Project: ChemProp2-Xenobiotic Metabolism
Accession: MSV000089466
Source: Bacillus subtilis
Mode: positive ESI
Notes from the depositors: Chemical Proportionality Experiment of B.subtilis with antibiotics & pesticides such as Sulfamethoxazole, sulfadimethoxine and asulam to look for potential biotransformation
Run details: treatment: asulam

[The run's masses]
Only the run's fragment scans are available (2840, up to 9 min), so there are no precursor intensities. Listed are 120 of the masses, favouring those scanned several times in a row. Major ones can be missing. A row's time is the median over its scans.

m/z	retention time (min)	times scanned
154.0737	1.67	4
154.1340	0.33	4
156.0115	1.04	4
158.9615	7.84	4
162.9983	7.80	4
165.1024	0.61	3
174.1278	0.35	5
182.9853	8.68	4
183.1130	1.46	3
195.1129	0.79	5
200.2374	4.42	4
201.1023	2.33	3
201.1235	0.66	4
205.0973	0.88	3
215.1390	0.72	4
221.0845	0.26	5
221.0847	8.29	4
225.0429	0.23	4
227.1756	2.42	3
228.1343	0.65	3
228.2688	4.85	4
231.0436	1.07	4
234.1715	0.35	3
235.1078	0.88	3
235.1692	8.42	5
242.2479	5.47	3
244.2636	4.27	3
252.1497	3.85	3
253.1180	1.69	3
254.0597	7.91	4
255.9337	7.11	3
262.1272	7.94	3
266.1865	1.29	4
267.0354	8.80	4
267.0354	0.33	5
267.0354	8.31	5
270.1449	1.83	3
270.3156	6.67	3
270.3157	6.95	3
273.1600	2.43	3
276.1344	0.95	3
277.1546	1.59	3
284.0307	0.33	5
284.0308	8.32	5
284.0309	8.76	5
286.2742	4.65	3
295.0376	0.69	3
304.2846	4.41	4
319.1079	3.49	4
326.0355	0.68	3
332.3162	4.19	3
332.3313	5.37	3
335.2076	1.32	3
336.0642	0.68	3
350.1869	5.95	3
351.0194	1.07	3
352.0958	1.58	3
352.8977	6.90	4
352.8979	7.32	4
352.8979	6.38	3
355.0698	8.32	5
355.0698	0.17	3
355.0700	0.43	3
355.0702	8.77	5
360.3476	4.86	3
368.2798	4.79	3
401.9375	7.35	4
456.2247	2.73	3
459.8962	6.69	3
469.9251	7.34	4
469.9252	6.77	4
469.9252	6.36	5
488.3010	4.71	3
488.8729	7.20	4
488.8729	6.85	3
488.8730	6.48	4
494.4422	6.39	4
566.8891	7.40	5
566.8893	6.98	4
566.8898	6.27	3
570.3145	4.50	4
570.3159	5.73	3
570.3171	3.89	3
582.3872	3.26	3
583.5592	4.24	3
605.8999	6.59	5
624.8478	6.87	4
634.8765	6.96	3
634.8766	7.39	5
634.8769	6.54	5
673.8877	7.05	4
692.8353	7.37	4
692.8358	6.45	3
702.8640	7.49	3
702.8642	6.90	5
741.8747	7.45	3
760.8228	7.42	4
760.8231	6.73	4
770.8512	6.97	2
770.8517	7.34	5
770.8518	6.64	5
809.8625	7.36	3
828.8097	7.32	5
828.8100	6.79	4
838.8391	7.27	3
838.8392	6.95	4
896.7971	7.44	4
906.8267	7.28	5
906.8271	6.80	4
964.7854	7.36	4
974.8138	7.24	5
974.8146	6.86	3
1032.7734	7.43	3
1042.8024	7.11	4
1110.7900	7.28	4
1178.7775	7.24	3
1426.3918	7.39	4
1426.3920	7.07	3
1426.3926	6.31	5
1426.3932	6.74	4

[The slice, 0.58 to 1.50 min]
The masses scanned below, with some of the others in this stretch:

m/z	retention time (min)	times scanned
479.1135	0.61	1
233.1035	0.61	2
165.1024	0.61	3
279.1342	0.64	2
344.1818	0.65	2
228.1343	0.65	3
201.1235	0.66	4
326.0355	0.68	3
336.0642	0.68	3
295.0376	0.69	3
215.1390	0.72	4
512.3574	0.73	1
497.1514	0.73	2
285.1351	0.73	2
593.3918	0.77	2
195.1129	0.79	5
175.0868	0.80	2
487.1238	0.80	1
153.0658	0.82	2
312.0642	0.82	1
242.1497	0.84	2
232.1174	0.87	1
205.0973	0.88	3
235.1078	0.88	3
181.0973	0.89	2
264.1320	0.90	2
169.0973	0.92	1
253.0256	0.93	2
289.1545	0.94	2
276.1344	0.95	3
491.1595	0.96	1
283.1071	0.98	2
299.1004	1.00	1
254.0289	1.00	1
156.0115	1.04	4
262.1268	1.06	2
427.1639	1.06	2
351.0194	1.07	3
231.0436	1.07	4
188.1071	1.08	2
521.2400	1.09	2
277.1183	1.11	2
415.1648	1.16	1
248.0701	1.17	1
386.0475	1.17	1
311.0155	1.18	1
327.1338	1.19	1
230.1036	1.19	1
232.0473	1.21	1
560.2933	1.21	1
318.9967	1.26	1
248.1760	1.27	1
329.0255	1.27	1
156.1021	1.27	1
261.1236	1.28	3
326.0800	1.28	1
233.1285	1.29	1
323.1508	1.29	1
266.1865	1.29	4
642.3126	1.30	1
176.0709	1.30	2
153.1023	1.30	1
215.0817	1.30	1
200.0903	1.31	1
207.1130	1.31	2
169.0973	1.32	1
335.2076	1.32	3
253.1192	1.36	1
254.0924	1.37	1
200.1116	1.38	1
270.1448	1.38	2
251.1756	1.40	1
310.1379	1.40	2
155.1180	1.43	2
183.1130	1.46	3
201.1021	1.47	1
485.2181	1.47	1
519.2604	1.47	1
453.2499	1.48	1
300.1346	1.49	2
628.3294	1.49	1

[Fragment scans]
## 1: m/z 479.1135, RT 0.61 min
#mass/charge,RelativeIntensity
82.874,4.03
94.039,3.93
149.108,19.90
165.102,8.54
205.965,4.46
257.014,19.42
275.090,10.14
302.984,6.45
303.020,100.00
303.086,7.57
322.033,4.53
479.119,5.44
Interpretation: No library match. Formula: undetermined. Low-mass fragments fit 165.102 C9H13N2O+, 149.108 C9H13N2+.

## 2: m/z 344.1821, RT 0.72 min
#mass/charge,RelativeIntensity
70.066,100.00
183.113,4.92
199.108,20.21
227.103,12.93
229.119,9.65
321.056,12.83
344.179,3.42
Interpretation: [M+H]+ of C15H25N3O6; probably Pro-Glu-Val, CC(C)C(NC(=O)C(CCC(=O)O)NC(=O)C1CCCN1)C(=O)O or a near isomer. Class: Carboxylic acids and derivatives.
Annotated peaks:
  70.066: C4H8N+
  183.113: C9H15N2O2+ (loss of C6H11NO4)
  199.108: C9H15N2O3+ (loss of C6H11NO3)
  227.103: C10H15N2O4+ (loss of C5H11NO2)
  229.119: C10H17N2O4+ (loss of C5H9NO2)
  344.179: precursor

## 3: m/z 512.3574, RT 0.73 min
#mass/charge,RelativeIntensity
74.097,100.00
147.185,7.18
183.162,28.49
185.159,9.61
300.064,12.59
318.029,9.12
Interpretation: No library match. Tentative formulas, best first: C28H50NO7+ 0.10. Low-mass fragments fit 74.097 C4H12N+.

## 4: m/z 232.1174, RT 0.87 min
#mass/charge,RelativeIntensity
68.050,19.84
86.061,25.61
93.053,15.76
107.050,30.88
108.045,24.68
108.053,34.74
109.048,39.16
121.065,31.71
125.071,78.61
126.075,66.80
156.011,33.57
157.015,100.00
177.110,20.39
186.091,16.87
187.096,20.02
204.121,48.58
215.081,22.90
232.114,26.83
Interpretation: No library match. Formula: undetermined. Precursor loses CH3NO to 187.096, C6H10O4 to 86.061. Low-mass fragments fit 125.071 C6H9N2O+, 86.061 C4H8NO+.

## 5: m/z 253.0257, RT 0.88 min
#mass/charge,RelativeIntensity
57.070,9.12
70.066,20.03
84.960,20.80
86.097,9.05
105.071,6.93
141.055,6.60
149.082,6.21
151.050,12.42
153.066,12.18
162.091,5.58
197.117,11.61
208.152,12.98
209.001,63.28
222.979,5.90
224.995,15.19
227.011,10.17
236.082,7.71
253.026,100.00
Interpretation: Composition C8H10N2NaO4S+; not identified further. Another ion of the same compound would help confirm this.

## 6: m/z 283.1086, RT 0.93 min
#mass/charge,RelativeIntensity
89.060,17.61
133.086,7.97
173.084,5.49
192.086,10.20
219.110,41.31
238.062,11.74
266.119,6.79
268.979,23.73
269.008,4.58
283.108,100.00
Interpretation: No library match. Formula: undetermined. Low-mass fragments fit 89.060 C4H9O2+. Possible markers: 89.060 (polyethylene glycol unit).

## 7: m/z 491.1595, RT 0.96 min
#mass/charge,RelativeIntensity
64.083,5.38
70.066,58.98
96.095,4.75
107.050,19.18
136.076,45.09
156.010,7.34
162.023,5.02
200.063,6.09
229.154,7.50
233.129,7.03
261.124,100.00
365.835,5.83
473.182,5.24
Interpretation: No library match. Formula: undetermined. Low-mass fragments fit 136.076 C8H10NO+, 107.050 C7H7O+. Possible markers: 136.076 (tyrosine immonium).

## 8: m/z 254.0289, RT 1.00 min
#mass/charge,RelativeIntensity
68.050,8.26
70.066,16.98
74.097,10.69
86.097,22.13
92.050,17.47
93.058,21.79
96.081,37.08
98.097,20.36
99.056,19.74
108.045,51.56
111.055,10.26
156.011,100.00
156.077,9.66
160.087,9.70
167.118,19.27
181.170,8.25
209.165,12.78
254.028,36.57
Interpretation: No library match. Formula: undetermined. Low-mass fragments fit 108.045 C6H6NO+, 92.050 C6H6N+.

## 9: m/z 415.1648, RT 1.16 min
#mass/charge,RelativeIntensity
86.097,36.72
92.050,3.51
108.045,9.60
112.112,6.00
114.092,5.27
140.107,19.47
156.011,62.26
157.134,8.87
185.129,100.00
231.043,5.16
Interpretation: Ion C17H27N4O6S+, likely [M+H]+ of C17H26N4O6S; structure open. Class: Carboxylic acids and derivatives.
Annotated peaks:
  86.097: C5H12N+
  108.045: C6H6NO+
  112.112: C7H14N+
  114.092: C6H12NO+
  140.107: C8H14NO+
  156.011: C6H6NO2S+
  157.134: C8H17N2O+
  185.129: C9H17N2O2+
  231.043: C8H11N2O4S+ (loss of C9H16N2O2)

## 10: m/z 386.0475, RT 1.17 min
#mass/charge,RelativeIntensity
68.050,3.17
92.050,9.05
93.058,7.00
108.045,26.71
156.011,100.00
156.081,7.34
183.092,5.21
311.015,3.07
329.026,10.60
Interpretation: Ion C14H16N3O6S2+, likely [M+H]+ of C14H15N3O6S2; structure open. Class: Benzene and substituted derivatives.
Annotated peaks:
  92.050: C6H6N+
  108.045: C6H6NO+
  156.011: C6H6NO2S+
  156.081: C11H10N+
  183.092: C12H11N2+
  329.026: C12H13N2O5S2+ (loss of C2H3NO)
Candidates for C14H15N3O6S2 [M+H]+, with the chance of each:
  Nc1ccc(S(=O)(=O)Nc2ccc(S(=O)(=O)NCC(=O)O)cc2)cc1 (0.24)
  COC(=O)NS(=O)(=O)c1ccc(NS(=O)(=O)c2ccc(N)cc2)cc1 (in silico) (0.03)
  not listed (0.73)

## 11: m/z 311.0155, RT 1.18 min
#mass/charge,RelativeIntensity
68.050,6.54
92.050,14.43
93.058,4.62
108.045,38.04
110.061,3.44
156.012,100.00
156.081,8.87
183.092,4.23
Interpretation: Composition C12H11N2O4S2+; not identified further. Class: Benzene and substituted derivatives.
Annotated peaks:
  68.050: C4H6N+
  92.050: C6H6N+
  108.045: C6H6NO+
  156.012: C6H6NO2S+ (loss of C6H5NO2S)
  156.081: C11H10N+ (loss of CHNO4S2)

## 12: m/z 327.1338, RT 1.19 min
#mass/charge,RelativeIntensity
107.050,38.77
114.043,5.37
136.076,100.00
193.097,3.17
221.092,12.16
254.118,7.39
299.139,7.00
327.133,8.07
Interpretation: [M+H]+ of C18H18N2O4; probably O=C1NC(Cc2ccc(O)cc2)C(=O)NC1Cc1ccc(O)cc1 or a near isomer. Class: Carboxylic acids and derivatives.
Annotated peaks:
  107.050: C7H7O+
  136.076: C8H10NO+ (loss of C10H9NO3)
  221.092: C11H13N2O3+ (loss of C7H6O)
  254.118: C16H16NO2+ (loss of C2H3NO2)
  299.139: C17H19N2O3+ (loss of CO)
  327.133: precursor

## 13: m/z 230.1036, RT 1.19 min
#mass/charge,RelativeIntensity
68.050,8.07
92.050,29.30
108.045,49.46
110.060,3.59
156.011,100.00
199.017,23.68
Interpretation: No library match. Formula: undetermined. Low-mass fragments fit 108.045 C6H6NO+, 92.050 C6H6N+.

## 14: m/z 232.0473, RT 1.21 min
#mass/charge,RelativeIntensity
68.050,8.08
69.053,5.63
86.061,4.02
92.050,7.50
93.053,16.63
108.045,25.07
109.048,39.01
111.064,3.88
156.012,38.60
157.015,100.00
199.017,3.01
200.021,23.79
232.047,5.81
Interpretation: Composition C8H11N2O4S+; not identified further. The selected precursor is its M+1 isotope peak.

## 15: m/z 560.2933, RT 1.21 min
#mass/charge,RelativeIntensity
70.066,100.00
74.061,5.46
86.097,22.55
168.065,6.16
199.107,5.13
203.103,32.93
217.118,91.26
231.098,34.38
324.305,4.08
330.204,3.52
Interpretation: Ion C24H42N5O10+, likely [M+H]+ of C24H41N5O10; structure open. Class: Polypeptides.
Annotated peaks:
  70.066: C4H8N+
  74.061: C3H8NO+
  86.097: C5H12N+
  168.065: C8H10NO3+
  203.103: C8H15N2O4+
  217.118: C9H17N2O4+
  231.098: C9H15N2O5+
Candidates for C24H41N5O10 [M+H]+, with the chance of each:
  CCC(C)C(NC(=O)C(CCC(=O)O)NC(=O)C(N)C(C)O)C(=O)N1CCCC1C(=O)NC(C(=O)O)C(C)O (in silico) (0.20)
  not listed (0.80)

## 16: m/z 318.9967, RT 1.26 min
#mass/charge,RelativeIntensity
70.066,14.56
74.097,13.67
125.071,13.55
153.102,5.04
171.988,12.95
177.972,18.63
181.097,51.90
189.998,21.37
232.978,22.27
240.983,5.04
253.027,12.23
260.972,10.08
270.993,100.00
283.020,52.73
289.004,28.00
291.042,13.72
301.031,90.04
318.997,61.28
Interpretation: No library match. Formula: undetermined. Precursor loses HCl to 283.020, CH4S to 270.993. Low-mass fragments fit 74.097 C4H12N+.

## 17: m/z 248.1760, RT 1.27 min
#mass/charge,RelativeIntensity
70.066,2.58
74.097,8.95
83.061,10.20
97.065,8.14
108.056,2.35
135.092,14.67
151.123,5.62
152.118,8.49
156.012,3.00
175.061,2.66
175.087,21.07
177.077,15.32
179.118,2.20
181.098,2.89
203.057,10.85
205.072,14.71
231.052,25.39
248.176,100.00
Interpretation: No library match. Formula: undetermined. Low-mass fragments fit 152.118 C8H14N3+, 151.123 C9H15N2+, 135.092 C8H11N2+, 108.056 C5H6N3+, 97.065 C6H9O+, 70.066 C4H8N+.

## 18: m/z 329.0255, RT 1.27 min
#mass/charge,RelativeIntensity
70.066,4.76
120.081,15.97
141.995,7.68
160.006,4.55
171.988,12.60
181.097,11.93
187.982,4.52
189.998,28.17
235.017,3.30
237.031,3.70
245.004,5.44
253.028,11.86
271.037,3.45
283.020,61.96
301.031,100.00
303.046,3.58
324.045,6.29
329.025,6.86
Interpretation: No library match. Tentative formulas, best first: C11H9N2O10+ 0.93. Top candidate: [M+H]+ of C11H8N2O10. If C11H9N2O10+: assigned product ions: 301.031 C10H9N2O9+, 283.020 C10H7N2O8+, 245.004 C7H5N2O8+, 189.998 C5H4NO7+. Precursor loses CO to 301.031, CH2O2 to 283.020.

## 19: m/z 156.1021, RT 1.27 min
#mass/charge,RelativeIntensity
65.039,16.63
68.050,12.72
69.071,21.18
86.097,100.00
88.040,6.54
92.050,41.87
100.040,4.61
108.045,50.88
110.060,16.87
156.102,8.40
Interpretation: Ion C8H14NO2+, likely [M+H]+ of C8H13NO2; structure open.
Annotated peaks:
  65.039: C5H5+ (loss of C3H9NO2)
  68.050: C4H6N+ (loss of C4H8O2)
  69.071: C5H9+ (loss of C3H5NO2)
  86.097: C5H12N+ (loss of C3H2O2)
  88.040: C3H6NO2+ (loss of C5H8)
  92.050: C6H6N+
  100.040: C4H6NO2+ (loss of C4H8)
  108.045: C6H6NO+
  110.060: C6H8NO+ (loss of C2H6O)
  156.102: precursor

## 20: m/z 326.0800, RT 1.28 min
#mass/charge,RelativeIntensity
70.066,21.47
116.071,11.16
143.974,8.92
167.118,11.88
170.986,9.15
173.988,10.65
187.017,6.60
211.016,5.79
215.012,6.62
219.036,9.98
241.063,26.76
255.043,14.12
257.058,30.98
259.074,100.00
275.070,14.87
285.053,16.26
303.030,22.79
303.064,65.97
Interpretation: Likely iron adduct ion: FeC12H20N3O4+.

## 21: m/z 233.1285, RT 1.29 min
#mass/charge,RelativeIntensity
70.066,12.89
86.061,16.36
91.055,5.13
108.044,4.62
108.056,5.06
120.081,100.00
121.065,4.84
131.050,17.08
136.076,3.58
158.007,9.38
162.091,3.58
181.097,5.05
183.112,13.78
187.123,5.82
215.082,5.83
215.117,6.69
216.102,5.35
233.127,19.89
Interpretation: Ion C13H17N2O2+, likely [M+H]+ of C13H16N2O2; structure open. Class: Carboxylic acids and derivatives.
Annotated peaks:
  70.066: C4H8N+ (loss of C9H9NO2)
  86.061: C4H8NO+ (loss of C9H9NO)
  91.055: C7H7+ (loss of C6H10N2O2)
  108.044: C6H6NO+ (loss of C7H11NO)
  120.081: C8H10N+ (loss of C5H7NO2)
  121.065: C8H9O+ (loss of C5H8N2O)
  131.050: C9H7O+ (loss of C4H10N2O)
  181.097: C9H13N2O2+ (loss of C4H4)
  183.112: C9H15N2O2+ (loss of C4H2)
  187.123: C12H15N2+ (loss of CH2O2)
  215.117: C13H15N2O+ (loss of H2O)
  216.102: C13H14NO2+ (loss of NH3)
  233.127: precursor
Candidates for C13H16N2O2 [M+H]+, with the chance of each:
  NC(Cc1ccccc1)C(=O)N1CCCC1=O (in silico) (0.09)
  3-benzyl-1,6-dimethylpiperazine-2,5-dione, CC1C(=O)NC(Cc2ccccc2)C(=O)N1C (0.04)
  not listed (0.87)

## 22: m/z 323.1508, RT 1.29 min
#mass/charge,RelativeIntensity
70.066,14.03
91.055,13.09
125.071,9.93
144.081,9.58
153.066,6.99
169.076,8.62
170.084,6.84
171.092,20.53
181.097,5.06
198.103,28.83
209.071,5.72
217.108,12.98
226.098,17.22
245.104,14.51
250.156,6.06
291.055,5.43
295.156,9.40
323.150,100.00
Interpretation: Tentative composition C18H19N4O2+.
Annotated peaks:
  70.066: C4H8N+
  91.055: C7H7+
  125.071: C6H9N2O+ (loss of C12H10N2O)
  144.081: C10H10N+ (loss of C8H9N3O2)
  153.066: C7H9N2O2+ (loss of C11H10N2)
  169.076: C11H9N2+ (loss of C7H10N2O2)
  170.084: C11H10N2+•
  171.092: C11H11N2+ (loss of C7H8N2O2)
  181.097: C9H13N2O2+ (loss of C9H6N2)
  198.103: C12H12N3+ (loss of C6H7NO2)
  209.071: C13H9N2O+ (loss of C5H10N2O)
  217.108: C11H13N4O+ (loss of C7H6O)
  226.098: C13H12N3O+ (loss of C5H7NO)
  245.104: C12H13N4O2+ (loss of C6H6)
  295.156: C17H19N4O+ (loss of CO)
  323.150: precursor

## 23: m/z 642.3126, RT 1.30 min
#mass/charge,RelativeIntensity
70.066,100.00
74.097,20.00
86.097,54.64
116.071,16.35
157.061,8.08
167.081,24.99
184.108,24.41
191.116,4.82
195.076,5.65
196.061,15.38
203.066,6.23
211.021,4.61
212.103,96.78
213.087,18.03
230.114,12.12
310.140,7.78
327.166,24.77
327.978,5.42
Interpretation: Composition C27H44N7O11+; not identified further. Class: Polypeptides.
Annotated peaks:
  70.066: C4H8N+
  74.097: C4H12N+
  86.097: C5H12N+
  116.071: C5H10NO2+
  157.061: C6H9N2O3+
  167.081: C8H11N2O2+
  184.108: C8H14N3O2+
  196.061: C9H10NO4+
  212.103: C9H14N3O3+
  213.087: C9H13N2O4+
  230.114: C9H16N3O4+
  310.140: C14H20N3O5+

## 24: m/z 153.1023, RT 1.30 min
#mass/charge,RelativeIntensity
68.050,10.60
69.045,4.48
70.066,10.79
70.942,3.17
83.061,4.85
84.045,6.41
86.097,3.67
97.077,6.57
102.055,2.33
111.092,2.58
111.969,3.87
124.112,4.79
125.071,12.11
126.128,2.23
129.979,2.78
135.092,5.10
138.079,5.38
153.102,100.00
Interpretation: Ion C8H13N2O+, likely [M+H]+ of C8H12N2O; structure open.
Annotated peaks:
  68.050: C4H6N+ (loss of C4H7NO)
  69.045: C3H5N2+ (loss of C5H8O)
  70.066: C4H8N+ (loss of C4H5NO)
  83.061: C4H7N2+ (loss of C4H6O)
  84.045: C4H6NO+ (loss of C4H7N)
  86.097: C5H12N+ (loss of C3HNO)
  97.077: C5H9N2+ (loss of C3H4O)
  111.092: C6H11N2+ (loss of C2H2O)
  125.071: C6H9N2O+ (loss of C2H4)
  135.092: C8H11N2+ (loss of H2O)
  138.079: C7H10N2O+•
  153.102: precursor

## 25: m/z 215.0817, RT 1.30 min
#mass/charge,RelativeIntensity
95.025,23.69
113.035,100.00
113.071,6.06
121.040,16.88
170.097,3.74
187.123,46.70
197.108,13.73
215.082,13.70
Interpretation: Ion C12H11N2O2+, likely [M+H]+ of C12H10N2O2; structure open.
Annotated peaks:
  95.025: C4H3N2O+ (loss of C8H8O)
  113.035: C4H5N2O2+ (loss of C8H6)
  121.040: C6H5N2O+ (loss of C6H6O)
  215.082: precursor
Candidates for C12H10N2O2 [M+H]+, with the chance of each:
  O=C(C=Cc1ccc(O)cc1)c1cnc[nH]1 (in silico) (0.16)
  not listed (0.84)

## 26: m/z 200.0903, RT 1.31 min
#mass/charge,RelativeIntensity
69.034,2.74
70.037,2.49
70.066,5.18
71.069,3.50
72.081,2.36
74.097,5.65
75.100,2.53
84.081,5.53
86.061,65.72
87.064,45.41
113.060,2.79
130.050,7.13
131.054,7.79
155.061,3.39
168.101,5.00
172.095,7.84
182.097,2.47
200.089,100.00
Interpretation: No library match. Formula: undetermined. Precursor loses CO to 172.095. Low-mass fragments fit 130.050 C5H8NO3+, 86.061 C4H8NO+, 84.081 C5H10N+, 70.066 C4H8N+.

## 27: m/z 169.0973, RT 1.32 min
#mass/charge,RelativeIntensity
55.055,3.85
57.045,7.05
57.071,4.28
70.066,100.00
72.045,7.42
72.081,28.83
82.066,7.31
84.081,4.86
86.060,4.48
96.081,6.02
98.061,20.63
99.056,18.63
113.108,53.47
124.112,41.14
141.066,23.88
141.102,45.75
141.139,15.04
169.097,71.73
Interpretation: [M+H]+ of C8H12N2O2; best candidate, uncertain: Cyclo(-Ala-Pro), CC1N=C(O)C2CCCN2C1=O.
Annotated peaks:
  57.045: C2H5N2+ (loss of C6H8O2)
  57.071: C4H9+ (loss of C4H4N2O2)
  70.066: C4H8N+ (loss of C4H5NO2)
  72.045: C3H6NO+ (loss of C5H7NO)
  72.081: C4H10N+ (loss of C4H3NO2)
  82.066: C5H8N+ (loss of C3H5NO2)
  84.081: C5H10N+ (loss of C3H3NO2)
  86.060: C4H8NO+ (loss of C4H5NO)
  96.081: C6H10N+ (loss of C2H3NO2)
  98.061: C5H8NO+ (loss of C3H5NO)
  99.056: C4H7N2O+ (loss of C4H6O)
  113.108: C6H13N2+ (loss of C2O2)
  141.066: C6H9N2O2+ (loss of C2H4)
  141.102: C7H13N2O+ (loss of CO)
  169.097: precursor
Candidates for C8H12N2O2 [M+H]+, with the chance of each:
  Cyclo(-Ala-Pro), CC1N=C(O)C2CCCN2C1=O (0.64)
  3-methyl-6-propan-2-ylidenepiperazine-2,5-dione, CC(C)=C1NC(=O)C(C)NC1=O (0.03)
  not listed (0.33)

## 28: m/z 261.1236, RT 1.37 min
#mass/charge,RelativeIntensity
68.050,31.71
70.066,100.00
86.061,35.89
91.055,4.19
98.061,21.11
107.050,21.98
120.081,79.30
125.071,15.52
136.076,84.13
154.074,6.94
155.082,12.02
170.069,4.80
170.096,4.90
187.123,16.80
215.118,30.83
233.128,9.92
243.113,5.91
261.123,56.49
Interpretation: Ion C14H17N2O3+, likely [M+H]+ of C14H16N2O3; structure open. Class: Carboxylic acids and derivatives.
Annotated peaks:
  68.050: C4H6N+ (loss of C10H11NO3)
  70.066: C4H8N+ (loss of C10H9NO3)
  86.061: C4H8NO+ (loss of C10H9NO2)
  91.055: C7H7+ (loss of C7H10N2O3)
  98.061: C5H8NO+ (loss of C9H9NO2)
  107.050: C7H7O+ (loss of C7H10N2O2)
  120.081: C8H10N+ (loss of C6H7NO3)
  125.071: C6H9N2O+ (loss of C8H8O2)
  136.076: C8H10NO+ (loss of C6H7NO2)
  155.082: C7H11N2O2+ (loss of C7H6O)
  170.096: C12H12N+ (loss of C2H5NO3)
  187.123: C12H15N2+ (loss of C2H2O3)
  215.118: C13H15N2O+ (loss of CH2O2)
  233.128: C13H17N2O2+ (loss of CO)
  243.113: C14H15N2O2+ (loss of H2O)
  261.123: precursor

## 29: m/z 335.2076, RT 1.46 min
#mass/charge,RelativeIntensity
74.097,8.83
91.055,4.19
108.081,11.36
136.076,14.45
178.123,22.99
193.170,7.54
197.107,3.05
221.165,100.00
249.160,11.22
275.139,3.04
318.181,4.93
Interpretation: Tentative composition C17H27N4O3+.
Annotated peaks:
  74.097: C4H12N+
  91.055: C7H7+
  108.081: C7H10N+
  136.076: C8H10NO+ (loss of C9H17N3O2)
  178.123: C11H16NO+ (loss of C6H11N3O2)
  193.170: C12H21N2+ (loss of C5H6N2O3)
  221.165: C13H21N2O+ (loss of C4H6N2O2)
  249.160: C14H21N2O2+ (loss of C3H6N2O)
  318.181: C17H24N3O3+ (loss of NH3)

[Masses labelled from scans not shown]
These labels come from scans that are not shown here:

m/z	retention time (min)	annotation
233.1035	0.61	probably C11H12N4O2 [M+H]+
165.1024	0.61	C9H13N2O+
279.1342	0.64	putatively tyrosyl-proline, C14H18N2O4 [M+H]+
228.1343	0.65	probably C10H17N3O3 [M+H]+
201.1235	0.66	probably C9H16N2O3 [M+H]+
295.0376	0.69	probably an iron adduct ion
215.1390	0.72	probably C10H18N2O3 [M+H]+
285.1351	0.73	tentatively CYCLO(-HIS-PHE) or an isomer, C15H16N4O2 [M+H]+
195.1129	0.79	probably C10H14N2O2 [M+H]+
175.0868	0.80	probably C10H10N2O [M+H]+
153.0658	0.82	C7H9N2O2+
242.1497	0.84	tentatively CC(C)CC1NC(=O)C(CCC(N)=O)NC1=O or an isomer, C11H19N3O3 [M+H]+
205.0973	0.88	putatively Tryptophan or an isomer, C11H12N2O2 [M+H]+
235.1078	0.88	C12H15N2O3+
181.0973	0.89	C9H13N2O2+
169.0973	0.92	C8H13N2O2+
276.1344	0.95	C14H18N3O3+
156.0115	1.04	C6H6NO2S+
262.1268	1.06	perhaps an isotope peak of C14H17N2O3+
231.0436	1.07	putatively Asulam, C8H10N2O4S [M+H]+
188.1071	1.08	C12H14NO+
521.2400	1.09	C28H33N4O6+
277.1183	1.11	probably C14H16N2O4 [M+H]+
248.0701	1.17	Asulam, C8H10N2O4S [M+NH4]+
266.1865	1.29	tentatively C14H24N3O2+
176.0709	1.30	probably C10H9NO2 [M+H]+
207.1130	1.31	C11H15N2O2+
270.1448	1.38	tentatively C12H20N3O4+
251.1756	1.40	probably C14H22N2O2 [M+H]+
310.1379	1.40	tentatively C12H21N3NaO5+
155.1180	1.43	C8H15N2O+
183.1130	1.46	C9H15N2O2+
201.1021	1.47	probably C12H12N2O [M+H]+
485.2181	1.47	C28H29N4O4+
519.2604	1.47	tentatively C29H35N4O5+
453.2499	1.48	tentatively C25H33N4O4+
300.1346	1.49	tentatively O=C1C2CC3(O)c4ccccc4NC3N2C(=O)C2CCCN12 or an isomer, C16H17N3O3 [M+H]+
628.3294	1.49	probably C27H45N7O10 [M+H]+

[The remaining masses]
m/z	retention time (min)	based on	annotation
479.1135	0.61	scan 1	unknown
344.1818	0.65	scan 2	likely Pro-Glu-Val or an isomer, C15H25N3O6 [M+H]+
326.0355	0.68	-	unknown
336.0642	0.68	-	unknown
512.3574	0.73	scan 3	unknown
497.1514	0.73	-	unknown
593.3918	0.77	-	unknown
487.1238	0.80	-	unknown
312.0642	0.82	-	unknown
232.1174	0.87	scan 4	unknown
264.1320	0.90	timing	probably [M+Na]+ of the molecule that gives 242.1497 (tentatively CC(C)CC1NC(=O)C(CCC(N)=O)NC1=O or an isomer)
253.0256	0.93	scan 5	probably C8H10N2NaO4S+
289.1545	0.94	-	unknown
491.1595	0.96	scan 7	unknown
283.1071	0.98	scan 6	unknown
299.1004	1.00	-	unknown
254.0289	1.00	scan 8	unknown
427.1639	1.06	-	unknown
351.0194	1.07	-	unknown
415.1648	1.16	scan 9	probably C17H26N4O6S [M+H]+
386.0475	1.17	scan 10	probably C14H15N3O6S2 [M+H]+
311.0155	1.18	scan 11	C12H11N2O4S2+
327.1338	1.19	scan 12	likely O=C1NC(Cc2ccc(O)cc2)C(=O)NC1Cc1ccc(O)cc1 or an isomer, C18H18N2O4 [M+H]+
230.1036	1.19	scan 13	unknown
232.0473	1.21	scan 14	perhaps an isotope peak of C8H11N2O4S+
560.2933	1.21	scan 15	probably C24H41N5O10 [M+H]+
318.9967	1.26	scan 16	unknown
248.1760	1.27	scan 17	unknown
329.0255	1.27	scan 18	unknown
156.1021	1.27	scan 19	probably C8H13NO2 [M+H]+
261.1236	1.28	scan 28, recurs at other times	probably C14H16N2O3 [M+H]+ (perhaps background, or a peak's tail)
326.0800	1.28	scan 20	probably an iron adduct ion
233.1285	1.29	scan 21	probably C13H16N2O2 [M+H]+
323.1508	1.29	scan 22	tentatively C18H19N4O2+
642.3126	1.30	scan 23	C27H44N7O11+
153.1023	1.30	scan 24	probably C8H12N2O [M+H]+
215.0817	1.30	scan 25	probably C12H10N2O2 [M+H]+
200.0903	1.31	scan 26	unknown
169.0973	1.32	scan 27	tentatively Cyclo(-Ala-Pro), C8H12N2O2 [M+H]+
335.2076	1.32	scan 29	tentatively C17H27N4O3+
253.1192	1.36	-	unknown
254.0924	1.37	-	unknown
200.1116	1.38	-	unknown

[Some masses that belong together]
- At 0.84 min, 2 masses probably come from one molecule, tentatively CC(C)CC1NC(=O)C(CCC(N)=O)NC1=O or an isomer (C11H19N3O3): 242.1497 [M+H]+ and 264.1320 [M+Na]+.